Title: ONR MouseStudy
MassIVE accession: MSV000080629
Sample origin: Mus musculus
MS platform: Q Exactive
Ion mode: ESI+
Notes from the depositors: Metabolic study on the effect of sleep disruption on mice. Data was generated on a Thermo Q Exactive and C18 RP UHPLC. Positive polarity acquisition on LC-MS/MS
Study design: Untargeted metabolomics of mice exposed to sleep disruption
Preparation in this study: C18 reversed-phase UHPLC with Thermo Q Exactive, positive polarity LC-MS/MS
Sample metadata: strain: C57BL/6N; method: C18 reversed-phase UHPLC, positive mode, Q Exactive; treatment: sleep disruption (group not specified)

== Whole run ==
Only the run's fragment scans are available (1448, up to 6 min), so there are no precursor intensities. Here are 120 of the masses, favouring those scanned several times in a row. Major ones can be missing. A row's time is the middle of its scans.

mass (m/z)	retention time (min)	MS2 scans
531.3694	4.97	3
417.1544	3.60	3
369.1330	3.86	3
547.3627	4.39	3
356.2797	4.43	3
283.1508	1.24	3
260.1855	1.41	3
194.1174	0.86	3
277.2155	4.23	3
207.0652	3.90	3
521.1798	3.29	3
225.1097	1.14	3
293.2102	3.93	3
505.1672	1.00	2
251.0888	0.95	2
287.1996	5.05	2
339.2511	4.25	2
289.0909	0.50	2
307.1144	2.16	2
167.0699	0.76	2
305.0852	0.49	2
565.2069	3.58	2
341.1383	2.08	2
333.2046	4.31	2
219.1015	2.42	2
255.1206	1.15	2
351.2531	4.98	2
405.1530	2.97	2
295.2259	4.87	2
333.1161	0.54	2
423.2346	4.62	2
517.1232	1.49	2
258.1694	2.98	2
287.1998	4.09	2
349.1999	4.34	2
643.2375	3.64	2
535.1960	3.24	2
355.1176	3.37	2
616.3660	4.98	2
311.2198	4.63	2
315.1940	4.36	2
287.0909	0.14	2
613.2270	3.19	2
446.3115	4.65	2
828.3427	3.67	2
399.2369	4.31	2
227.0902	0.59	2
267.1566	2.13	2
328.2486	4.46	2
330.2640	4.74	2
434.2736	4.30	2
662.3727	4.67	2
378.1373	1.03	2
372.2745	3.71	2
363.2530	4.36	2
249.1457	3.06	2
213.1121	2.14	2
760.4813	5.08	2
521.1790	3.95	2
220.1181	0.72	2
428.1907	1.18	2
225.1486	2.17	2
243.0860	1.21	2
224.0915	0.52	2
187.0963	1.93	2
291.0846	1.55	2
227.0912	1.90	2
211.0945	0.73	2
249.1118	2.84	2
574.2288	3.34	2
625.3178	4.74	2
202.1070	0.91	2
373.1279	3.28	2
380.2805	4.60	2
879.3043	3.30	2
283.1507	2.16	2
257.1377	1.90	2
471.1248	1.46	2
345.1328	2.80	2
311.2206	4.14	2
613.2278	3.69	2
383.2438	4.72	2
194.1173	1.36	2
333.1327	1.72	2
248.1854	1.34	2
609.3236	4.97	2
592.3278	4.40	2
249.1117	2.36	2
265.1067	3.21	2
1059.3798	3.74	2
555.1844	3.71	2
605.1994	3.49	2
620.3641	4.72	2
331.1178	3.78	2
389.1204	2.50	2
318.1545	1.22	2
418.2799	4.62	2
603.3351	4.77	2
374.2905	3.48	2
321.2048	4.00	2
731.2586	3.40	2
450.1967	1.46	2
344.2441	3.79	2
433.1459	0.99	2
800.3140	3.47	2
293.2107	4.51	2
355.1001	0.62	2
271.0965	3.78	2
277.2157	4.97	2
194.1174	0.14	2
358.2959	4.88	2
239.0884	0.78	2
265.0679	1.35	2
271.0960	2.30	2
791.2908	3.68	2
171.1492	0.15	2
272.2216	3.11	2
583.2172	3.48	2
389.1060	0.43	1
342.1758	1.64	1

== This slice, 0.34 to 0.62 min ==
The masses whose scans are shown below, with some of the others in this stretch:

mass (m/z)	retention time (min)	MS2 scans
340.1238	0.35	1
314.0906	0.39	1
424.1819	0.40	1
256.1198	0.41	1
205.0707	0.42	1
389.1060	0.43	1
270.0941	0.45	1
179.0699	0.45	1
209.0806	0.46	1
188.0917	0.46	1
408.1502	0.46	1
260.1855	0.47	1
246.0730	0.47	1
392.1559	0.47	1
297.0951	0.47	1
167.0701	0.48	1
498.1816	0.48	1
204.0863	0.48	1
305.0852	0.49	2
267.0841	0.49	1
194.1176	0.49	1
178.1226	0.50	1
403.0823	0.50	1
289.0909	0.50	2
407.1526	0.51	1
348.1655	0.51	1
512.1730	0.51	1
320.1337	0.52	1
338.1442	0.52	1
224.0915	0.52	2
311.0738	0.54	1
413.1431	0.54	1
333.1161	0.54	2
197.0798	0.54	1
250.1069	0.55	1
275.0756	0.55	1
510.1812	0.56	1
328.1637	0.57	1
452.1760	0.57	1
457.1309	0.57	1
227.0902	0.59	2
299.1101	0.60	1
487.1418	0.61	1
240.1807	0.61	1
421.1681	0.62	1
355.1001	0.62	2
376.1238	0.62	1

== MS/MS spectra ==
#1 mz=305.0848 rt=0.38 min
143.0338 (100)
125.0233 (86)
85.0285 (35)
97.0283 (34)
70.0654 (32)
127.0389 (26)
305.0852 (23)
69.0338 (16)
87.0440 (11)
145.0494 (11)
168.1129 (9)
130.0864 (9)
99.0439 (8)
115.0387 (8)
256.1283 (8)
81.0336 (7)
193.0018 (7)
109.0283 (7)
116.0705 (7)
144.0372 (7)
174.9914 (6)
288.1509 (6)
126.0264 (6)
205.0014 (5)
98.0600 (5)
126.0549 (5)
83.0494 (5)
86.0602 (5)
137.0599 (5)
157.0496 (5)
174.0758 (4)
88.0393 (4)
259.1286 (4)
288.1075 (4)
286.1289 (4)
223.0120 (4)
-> Low-mass fragments fit 130.0864 C6H12NO2+, 116.0705 C5H10NO2+, 115.0387 C5H7O3+, 87.0440 C4H7O2+, 85.0285 C4H5O2+, 70.0654 C4H8N+, 69.0338 C4H5O+. Commonly read as 70.0654 (proline immonium), though other structures fit.

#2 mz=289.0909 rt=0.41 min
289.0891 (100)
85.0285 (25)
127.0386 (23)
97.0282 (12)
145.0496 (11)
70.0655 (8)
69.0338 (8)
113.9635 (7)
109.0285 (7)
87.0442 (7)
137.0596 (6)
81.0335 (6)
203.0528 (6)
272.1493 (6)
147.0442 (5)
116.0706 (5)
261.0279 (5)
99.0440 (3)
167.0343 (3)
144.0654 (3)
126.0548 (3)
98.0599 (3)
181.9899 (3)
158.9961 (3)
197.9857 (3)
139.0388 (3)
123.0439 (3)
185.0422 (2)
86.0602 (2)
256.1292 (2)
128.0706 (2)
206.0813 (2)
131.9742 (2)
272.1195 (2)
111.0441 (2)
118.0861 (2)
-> Losses from the precursor: C6H10O5 to 127.0386, C6H12O6 to 109.0285. Low-mass fragments fit 144.0654 C6H10NO3+, 118.0861 C5H12NO2+, 116.0706 C5H10NO2+, 87.0442 C4H7O2+, 86.0602 C4H8NO+, 85.0285 C4H5O2+, 70.0655 C4H8N+, 69.0338 C4H5O+. Commonly read as 70.0655 (proline immonium), though other structures fit.

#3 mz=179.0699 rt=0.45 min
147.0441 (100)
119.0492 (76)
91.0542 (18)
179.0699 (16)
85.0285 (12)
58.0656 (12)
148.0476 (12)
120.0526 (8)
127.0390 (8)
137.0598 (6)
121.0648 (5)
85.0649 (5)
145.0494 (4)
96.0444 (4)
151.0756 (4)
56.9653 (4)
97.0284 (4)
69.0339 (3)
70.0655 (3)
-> Composition C10H11O3+; not identified further. (p = 1.00).
Assigned peaks: 85.0285 = C4H5O2+; 91.0542 = C7H7+; 119.0492 = C8H7O+; 121.0648 = C8H9O+; 127.0390 = C6H7O3+; 147.0441 = C9H7O2+; 179.0699 = C10H11O3+ (precursor)

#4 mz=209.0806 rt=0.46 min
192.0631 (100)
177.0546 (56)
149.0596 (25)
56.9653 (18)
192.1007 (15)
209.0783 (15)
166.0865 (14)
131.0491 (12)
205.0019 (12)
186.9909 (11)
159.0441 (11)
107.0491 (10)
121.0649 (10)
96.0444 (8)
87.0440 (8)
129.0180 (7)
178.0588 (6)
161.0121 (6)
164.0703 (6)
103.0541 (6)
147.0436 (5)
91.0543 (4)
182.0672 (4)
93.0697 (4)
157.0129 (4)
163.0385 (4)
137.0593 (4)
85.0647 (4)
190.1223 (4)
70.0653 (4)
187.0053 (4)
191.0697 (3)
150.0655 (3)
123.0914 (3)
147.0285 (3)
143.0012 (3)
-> Composition C11H13O4+; not identified further. May be an in-source fragment.

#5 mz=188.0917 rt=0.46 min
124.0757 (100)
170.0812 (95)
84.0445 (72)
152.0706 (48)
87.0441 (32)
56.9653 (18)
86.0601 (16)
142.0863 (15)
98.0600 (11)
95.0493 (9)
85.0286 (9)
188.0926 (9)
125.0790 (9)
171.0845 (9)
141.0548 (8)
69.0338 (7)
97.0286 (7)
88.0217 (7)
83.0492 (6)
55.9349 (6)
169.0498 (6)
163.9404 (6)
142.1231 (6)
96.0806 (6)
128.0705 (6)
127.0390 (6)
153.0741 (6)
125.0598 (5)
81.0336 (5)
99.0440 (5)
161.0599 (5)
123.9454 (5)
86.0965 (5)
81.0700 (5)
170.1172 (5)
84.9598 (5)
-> C8H14NO4+; most likely C8H13NO4 as [M+H]+. No structure assigned. (p = 0.84).
Assigned peaks: 69.0338 = C4H5O+; 81.0336 = C5H5O+; 81.0700 = C6H9+; 83.0492 = C5H7O+; 84.0445 = C4H6NO+; 85.0286 = C4H5O2+; 86.0601 = C4H8NO+; 86.0965 = C5H12N+; 87.0441 = C4H7O2+; 95.0493 = C6H7O+; 96.0806 = C6H10N+; 97.0286 = C5H5O2+; 98.0600 = C5H8NO+; 99.0440 = C5H7O2+; 124.0757 = C7H10NO+; 125.0598 = C7H9O2+; 127.0390 = C6H7O3+; 128.0705 = C6H10NO2+; 141.0548 = C7H9O3+; 142.0863 = C7H12NO2+; 152.0706 = C8H10NO2+; 170.0812 = C8H12NO3+; 188.0926 = C8H14NO4+ (precursor)

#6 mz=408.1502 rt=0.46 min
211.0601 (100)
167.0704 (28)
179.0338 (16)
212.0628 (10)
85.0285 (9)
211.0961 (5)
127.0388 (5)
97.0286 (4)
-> C16H26NO11+; most likely C16H22O11 as [M+NH4]+. No structure assigned. (p = 0.75).
Assigned peaks: 85.0285 = C4H5O2+; 127.0388 = C6H7O3+; 167.0704 = C9H11O3+; 179.0338 = C9H7O4+; 211.0601 = C10H11O5+; 211.0961 = C11H15O4+

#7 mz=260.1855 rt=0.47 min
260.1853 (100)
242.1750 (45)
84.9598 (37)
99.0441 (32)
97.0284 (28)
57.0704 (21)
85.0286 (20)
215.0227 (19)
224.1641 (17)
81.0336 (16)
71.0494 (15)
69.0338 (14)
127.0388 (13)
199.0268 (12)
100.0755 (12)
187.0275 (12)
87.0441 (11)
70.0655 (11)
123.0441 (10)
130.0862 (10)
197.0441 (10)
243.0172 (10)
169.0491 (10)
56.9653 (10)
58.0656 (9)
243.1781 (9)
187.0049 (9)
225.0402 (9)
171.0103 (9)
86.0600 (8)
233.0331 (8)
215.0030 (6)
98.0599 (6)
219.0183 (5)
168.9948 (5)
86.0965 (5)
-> Ion formula probably C13H26NO4+. (p = 0.82).
Assigned peaks: 57.0704 = C4H9+; 58.0656 = C3H8N+; 69.0338 = C4H5O+; 70.0655 = C4H8N+; 71.0494 = C4H7O+; 81.0336 = C5H5O+; 85.0286 = C4H5O2+; 86.0600 = C4H8NO+; 86.0965 = C5H12N+; 87.0441 = C4H7O2+; 97.0284 = C5H5O2+; 98.0599 = C5H8NO+; 99.0441 = C5H7O2+; 100.0755 = C5H10NO+; 123.0441 = C7H7O2+; 127.0388 = C6H7O3+; 130.0862 = C6H12NO2+; 224.1641 = C13H22NO2+; 242.1750 = C13H24NO3+; 260.1853 = C13H26NO4+ (precursor)

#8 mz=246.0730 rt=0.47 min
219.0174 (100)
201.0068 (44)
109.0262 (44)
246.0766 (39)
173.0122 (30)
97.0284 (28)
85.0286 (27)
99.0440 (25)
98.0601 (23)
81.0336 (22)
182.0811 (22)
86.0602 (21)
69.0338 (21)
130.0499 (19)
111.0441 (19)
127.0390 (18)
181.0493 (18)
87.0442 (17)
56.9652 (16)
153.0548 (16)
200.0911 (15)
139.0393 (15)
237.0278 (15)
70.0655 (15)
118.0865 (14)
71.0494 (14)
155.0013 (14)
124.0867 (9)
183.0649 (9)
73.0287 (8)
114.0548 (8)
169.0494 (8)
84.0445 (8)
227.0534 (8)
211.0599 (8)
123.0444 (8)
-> Ion formula probably C11H13NNaO4+. (p = 0.58).
Candidates for C11H13NO4 [M+Na]+, with the chance of each: CC(NC(=O)OCc1ccccc1)C(=O)O: 0.38; not listed: 0.62
Assigned peaks: 69.0338 = C4H5O+; 70.0655 = C4H8N+; 71.0494 = C4H7O+; 73.0287 = C3H5O2+; 81.0336 = C5H5O+; 84.0445 = C4H6NO+; 85.0286 = C4H5O2+; 86.0602 = C4H8NO+; 87.0442 = C4H7O2+; 97.0284 = C5H5O2+; 98.0601 = C5H8NO+; 99.0440 = C5H7O2+; 109.0262 = C4H6NaO2+; 111.0441 = C6H7O2+; 114.0548 = C5H8NO2+; 123.0444 = C7H7O2+; 127.0390 = C6H7O3+; 130.0499 = C5H8NO3+; 139.0393 = C7H7O3+; 153.0548 = C8H9O3+; 169.0494 = C8H9O4+; 181.0493 = C9H9O4+; 182.0811 = C9H12NO3+; 183.0649 = C9H11O4+

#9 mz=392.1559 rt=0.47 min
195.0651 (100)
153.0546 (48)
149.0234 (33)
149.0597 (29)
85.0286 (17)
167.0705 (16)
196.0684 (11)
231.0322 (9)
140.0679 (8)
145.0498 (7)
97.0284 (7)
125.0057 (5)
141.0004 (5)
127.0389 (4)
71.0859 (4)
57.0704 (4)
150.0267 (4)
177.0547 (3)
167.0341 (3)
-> C16H26NO10+; most likely C16H22O10 as [M+NH4]+. No structure assigned. (p = 0.95).
Assigned peaks: 71.0859 = C5H11+; 85.0286 = C4H5O2+; 97.0284 = C5H5O2+; 127.0389 = C6H7O3+; 145.0498 = C6H9O4+; 149.0234 = C8H5O3+; 149.0597 = C9H9O2+; 153.0546 = C8H9O3+; 167.0705 = C9H11O3+; 195.0651 = C10H11O4+

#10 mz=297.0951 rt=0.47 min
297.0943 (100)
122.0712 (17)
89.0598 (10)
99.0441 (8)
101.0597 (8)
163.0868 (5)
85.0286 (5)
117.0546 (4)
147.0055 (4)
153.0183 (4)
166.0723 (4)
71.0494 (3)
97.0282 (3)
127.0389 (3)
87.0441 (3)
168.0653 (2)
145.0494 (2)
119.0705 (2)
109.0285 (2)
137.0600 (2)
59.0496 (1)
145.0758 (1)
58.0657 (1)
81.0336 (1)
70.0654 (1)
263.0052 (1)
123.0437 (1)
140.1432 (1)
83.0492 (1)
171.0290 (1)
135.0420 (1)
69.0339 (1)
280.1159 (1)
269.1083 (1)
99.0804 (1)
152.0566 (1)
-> Low-mass fragments fit 145.0758 C9H9N2+, 119.0705 C5H11O3+, 117.0546 C5H9O3+, 89.0598 C4H9O2+, 87.0441 C4H7O2+, 85.0286 C4H5O2+, 71.0494 C4H7O+, 70.0654 C4H8N+, 59.0496 C3H7O+, 58.0657 C3H8N+. Commonly read as 89.0598 (polyethylene glycol unit), though other structures fit.

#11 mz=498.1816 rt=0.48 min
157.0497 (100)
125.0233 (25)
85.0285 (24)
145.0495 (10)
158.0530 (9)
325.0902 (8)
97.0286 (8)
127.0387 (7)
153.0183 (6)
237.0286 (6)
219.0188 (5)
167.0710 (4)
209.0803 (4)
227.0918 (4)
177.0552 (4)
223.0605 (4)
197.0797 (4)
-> C19H32NO14+; most likely C19H28O14 as [M+NH4]+. No structure assigned. (p = 0.97).
Candidates for C19H28O14 [M+NH4]+, with the chance of each: COc1cc(OC2OC(COC3OC(CO)C(O)C(O)C3O)C(O)C(O)C2O)cc(O)c1O (in silico): 0.09; COc1c(O)cc(OC2OC(COC3OC(CO)C(O)C(O)C3O)C(O)C(O)C2O)cc1O (in silico): 0.04; not listed: 0.87
Assigned peaks: 85.0285 = C4H5O2+; 97.0286 = C5H5O2+; 125.0233 = C6H5O3+; 127.0387 = C6H7O3+; 145.0495 = C6H9O4+; 153.0183 = C7H5O4+; 157.0497 = C7H9O4+; 167.0710 = C9H11O3+; 209.0803 = C11H13O4+

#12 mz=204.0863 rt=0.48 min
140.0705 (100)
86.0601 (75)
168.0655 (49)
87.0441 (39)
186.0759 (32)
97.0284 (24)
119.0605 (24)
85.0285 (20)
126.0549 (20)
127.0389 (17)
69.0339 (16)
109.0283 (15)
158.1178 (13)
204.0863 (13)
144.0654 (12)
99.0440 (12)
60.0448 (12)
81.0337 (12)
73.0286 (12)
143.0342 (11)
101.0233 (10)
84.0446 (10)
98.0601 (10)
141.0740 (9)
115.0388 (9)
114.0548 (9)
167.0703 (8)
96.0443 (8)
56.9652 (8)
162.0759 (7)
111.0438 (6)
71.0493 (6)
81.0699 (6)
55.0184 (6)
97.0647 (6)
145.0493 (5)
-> Composition C8H14NO5+; not identified further. (p = 1.00).
Assigned peaks: 55.0184 = C3H3O+; 60.0448 = C2H6NO+; 69.0339 = C4H5O+; 71.0493 = C4H7O+; 73.0286 = C3H5O2+; 81.0337 = C5H5O+; 81.0699 = C6H9+; 84.0446 = C4H6NO+; 85.0285 = C4H5O2+; 86.0601 = C4H8NO+; 87.0441 = C4H7O2+; 96.0443 = C5H6NO+; 97.0284 = C5H5O2+; 97.0647 = C6H9O+; 98.0601 = C5H8NO+; 99.0440 = C5H7O2+; 101.0233 = C4H5O3+; 109.0283 = C6H5O2+; 111.0438 = C6H7O2+; 114.0548 = C5H8NO2+; 115.0388 = C5H7O3+; 126.0549 = C6H8NO2+; 127.0389 = C6H7O3+; 140.0705 = C7H10NO2+; 143.0342 = C6H7O4+; 144.0654 = C6H10NO3+; 145.0493 = C6H9O4+; 162.0759 = C6H12NO4+; 168.0655 = C8H10NO3+; 186.0759 = C8H12NO4+; 204.0863 = C8H14NO5+ (precursor)

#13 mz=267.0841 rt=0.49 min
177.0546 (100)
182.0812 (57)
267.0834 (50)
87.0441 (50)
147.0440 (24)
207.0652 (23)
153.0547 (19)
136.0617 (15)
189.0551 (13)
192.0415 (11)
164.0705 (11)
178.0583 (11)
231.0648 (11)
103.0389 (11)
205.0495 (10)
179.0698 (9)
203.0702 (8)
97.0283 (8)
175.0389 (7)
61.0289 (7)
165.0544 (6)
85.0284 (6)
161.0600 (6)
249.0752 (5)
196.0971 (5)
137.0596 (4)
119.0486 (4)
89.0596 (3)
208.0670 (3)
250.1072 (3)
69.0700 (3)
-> Low-mass fragments fit 103.0389 C4H7O3+, 87.0441 C4H7O2+, 85.0284 C4H5O2+, 61.0289 C2H5O2+.

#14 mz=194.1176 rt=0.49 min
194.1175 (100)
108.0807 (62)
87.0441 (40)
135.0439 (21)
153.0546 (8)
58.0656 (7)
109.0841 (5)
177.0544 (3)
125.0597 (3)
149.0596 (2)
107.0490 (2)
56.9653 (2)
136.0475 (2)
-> Composition C11H16NO2+; not identified further. (p = 0.99).
Assigned peaks: 58.0656 = C3H8N+; 87.0441 = C4H7O2+; 108.0807 = C7H10N+; 125.0597 = C7H9O2+; 135.0439 = C8H7O2+; 194.1175 = C11H16NO2+ (precursor)

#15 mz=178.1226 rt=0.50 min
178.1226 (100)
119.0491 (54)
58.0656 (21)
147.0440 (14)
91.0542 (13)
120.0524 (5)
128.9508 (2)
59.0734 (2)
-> Composition C11H16NO+; not identified further. (p = 1.00).
Candidates for C11H16NO [M]+, with the chance of each: (3-formylphenyl)methyl-trimethylazanium, C[N+](C)(C)Cc1cccc(C=O)c1: 0.34; (2-formylphenyl)methyl-trimethylazanium, C[N+](C)(C)Cc1ccccc1C=O: 0.27; trimethyl(phenacyl)azanium, C[N+](C)(C)CC(=O)c1ccccc1: 0.16; (4-formylphenyl)methyl-trimethylazanium, C[N+](C)(C)Cc1ccc(C=O)cc1: 0.04; not listed: 0.19
Assigned peaks: 58.0656 = C3H8N+; 91.0542 = C7H7+; 119.0491 = C8H7O+; 178.1226 = C11H16NO+ (precursor)

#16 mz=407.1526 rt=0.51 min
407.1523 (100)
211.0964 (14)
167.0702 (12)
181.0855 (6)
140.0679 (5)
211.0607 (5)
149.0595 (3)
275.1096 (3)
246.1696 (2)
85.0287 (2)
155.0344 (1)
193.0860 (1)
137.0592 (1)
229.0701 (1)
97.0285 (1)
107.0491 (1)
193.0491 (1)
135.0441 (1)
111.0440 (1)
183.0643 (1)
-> Losses from the precursor: C5H8O4 to 275.1096. Low-mass fragments fit 155.0344 C7H7O4+, 85.0287 C4H5O2+.

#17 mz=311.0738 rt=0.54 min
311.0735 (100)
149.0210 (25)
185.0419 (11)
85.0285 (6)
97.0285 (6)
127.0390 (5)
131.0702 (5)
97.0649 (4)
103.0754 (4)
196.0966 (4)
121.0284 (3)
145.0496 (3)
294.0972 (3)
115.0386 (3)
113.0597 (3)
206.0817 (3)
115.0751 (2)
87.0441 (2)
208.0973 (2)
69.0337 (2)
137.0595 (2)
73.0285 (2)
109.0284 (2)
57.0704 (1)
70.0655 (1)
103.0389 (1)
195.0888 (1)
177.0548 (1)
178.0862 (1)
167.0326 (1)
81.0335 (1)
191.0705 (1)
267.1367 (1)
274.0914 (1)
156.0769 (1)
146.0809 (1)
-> [M+Na]+ of C12H16O8; a weak lead is 2-(2,4-dihydroxyphenoxy)-6-(hydroxymethyl)oxane-3,4,5-triol, OCC1OC(Oc2ccc(O)cc2O)C(O)C(O)C1O or something close to it. (p = 0.51). Class: Organooxygen compounds.
Candidates for C12H16O8 [M+Na]+, with the chance of each: 2-(2,4-dihydroxyphenoxy)-6-(hydroxymethyl)oxane-3,4,5-triol, OCC1OC(Oc2ccc(O)cc2O)C(O)C(O)C1O: 0.21; 2-(2,5-dihydroxyphenoxy)-6-(hydroxymethyl)oxane-3,4,5-triol, OCC1OC(Oc2cc(O)ccc2O)C(O)C(O)C1O: 0.11; O=C1OC2C(OC(CO)C(O)C2O)OC12C=CC(O)C2: 0.05; 2-(2,3-dihydroxyphenoxy)-6-(hydroxymethyl)oxane-3,4,5-triol, OCC1OC(Oc2cccc(O)c2O)C(O)C(O)C1O: 0.04; not listed: 0.59
Assigned peaks: 57.0704 = C4H9+; 69.0337 = C4H5O+; 73.0285 = C3H5O2+; 81.0335 = C5H5O+; 85.0285 = C4H5O2+; 87.0441 = C4H7O2+; 97.0285 = C5H5O2+; 97.0649 = C6H9O+; 103.0389 = C4H7O3+; 103.0754 = C5H11O2+; 109.0284 = C6H5O2+; 113.0597 = C6H9O2+; 115.0386 = C5H7O3+; 115.0751 = C6H11O2+; 121.0284 = C7H5O2+; 127.0390 = C6H7O3+; 131.0702 = C6H11O3+; 145.0496 = C6H9O4+; 149.0210 = C6H6NaO3+; 177.0548 = C10H9O3+; 185.0419 = C6H10NaO5+; 191.0705 = C11H11O3+; 311.0735 = C12H16NaO8+ (precursor)

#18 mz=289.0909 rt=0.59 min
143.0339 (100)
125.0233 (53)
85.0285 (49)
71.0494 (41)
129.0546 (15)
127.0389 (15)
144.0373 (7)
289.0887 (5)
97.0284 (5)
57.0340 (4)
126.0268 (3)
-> Comes out with scan 17, and the two masses fit one molecule, C12H16O8, as [M+Na]+ there and [M+H]+ here. So this ion is probably C12H17O8+.
Assigned peaks: 71.0494 = C4H7O+; 85.0285 = C4H5O2+; 97.0284 = C5H5O2+; 125.0233 = C6H5O3+; 127.0389 = C6H7O3+; 129.0546 = C6H9O3+; 143.0339 = C6H7O4+; 289.0887 = C12H17O8+ (precursor)

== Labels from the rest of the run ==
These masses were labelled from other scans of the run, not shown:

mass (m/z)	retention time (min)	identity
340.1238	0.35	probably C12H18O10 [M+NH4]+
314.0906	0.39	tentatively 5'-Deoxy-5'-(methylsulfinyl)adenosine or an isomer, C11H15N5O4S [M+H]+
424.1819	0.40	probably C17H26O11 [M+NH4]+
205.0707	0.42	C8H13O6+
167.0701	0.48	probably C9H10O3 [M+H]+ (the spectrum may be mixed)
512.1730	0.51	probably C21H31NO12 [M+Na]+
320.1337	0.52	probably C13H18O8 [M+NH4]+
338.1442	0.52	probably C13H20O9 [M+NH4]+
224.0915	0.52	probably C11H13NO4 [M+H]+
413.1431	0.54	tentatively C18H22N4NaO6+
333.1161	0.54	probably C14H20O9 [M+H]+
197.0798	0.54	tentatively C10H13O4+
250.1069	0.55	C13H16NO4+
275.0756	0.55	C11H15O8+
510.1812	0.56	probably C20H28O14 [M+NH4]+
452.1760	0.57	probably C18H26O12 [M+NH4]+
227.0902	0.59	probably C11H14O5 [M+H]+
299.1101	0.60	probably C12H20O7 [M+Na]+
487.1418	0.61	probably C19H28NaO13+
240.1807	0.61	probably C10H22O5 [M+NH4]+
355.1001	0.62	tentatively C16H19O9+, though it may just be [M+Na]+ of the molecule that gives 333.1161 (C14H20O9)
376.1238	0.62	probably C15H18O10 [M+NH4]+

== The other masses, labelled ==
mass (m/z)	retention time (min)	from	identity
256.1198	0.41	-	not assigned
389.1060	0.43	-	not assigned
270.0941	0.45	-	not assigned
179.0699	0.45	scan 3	C10H11O3+
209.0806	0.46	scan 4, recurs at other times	probably C11H13O4+ (perhaps background, or a peak's tail)
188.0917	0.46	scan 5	probably C8H13NO4 [M+H]+
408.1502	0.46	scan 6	probably C16H22O11 [M+NH4]+
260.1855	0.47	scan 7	tentatively C13H26NO4+
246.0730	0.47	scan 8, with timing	probably [M+Na]+ of the molecule that gives 224.0915 (C11H13NO4)
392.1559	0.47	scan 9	probably C16H22O10 [M+NH4]+
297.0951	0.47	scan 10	not assigned
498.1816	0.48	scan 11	probably C19H28O14 [M+NH4]+
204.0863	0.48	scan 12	C8H14NO5+
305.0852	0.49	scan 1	not assigned
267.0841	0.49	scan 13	not assigned
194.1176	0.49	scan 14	C11H16NO2+
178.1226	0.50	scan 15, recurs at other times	C11H16NO+ (perhaps background, or a peak's tail)
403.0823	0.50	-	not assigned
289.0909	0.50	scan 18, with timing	probably [M+H]+ of the molecule that gives 311.0738 (C12H16O8)
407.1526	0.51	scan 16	not assigned
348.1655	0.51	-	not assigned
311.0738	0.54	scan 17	tentatively 2-(2,4-dihydroxyphenoxy)-6-(hydroxymethyl)oxane-3,4,5-triol or an isomer, C12H16O8 [M+Na]+
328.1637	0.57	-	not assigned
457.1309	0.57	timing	probably [M+Na]+ of the molecule that gives 452.1760 (C18H26O12)
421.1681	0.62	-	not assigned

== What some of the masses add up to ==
- At 0.52 min, 2 masses probably come from one molecule, C11H13NO4: 224.0915 [M+H]+ and 246.0730 [M+Na]+.
- At 0.54 min, 2 masses probably come from one molecule, tentatively 2-(2,4-dihydroxyphenoxy)-6-(hydroxymethyl)oxane-3,4,5-triol or an isomer (C12H16O8): 311.0738 [M+Na]+ and 289.0909 [M+H]+.
- At 0.57 min, 2 masses probably come from one molecule, C18H26O12: 452.1760 [M+NH4]+ and 457.1309 [M+Na]+.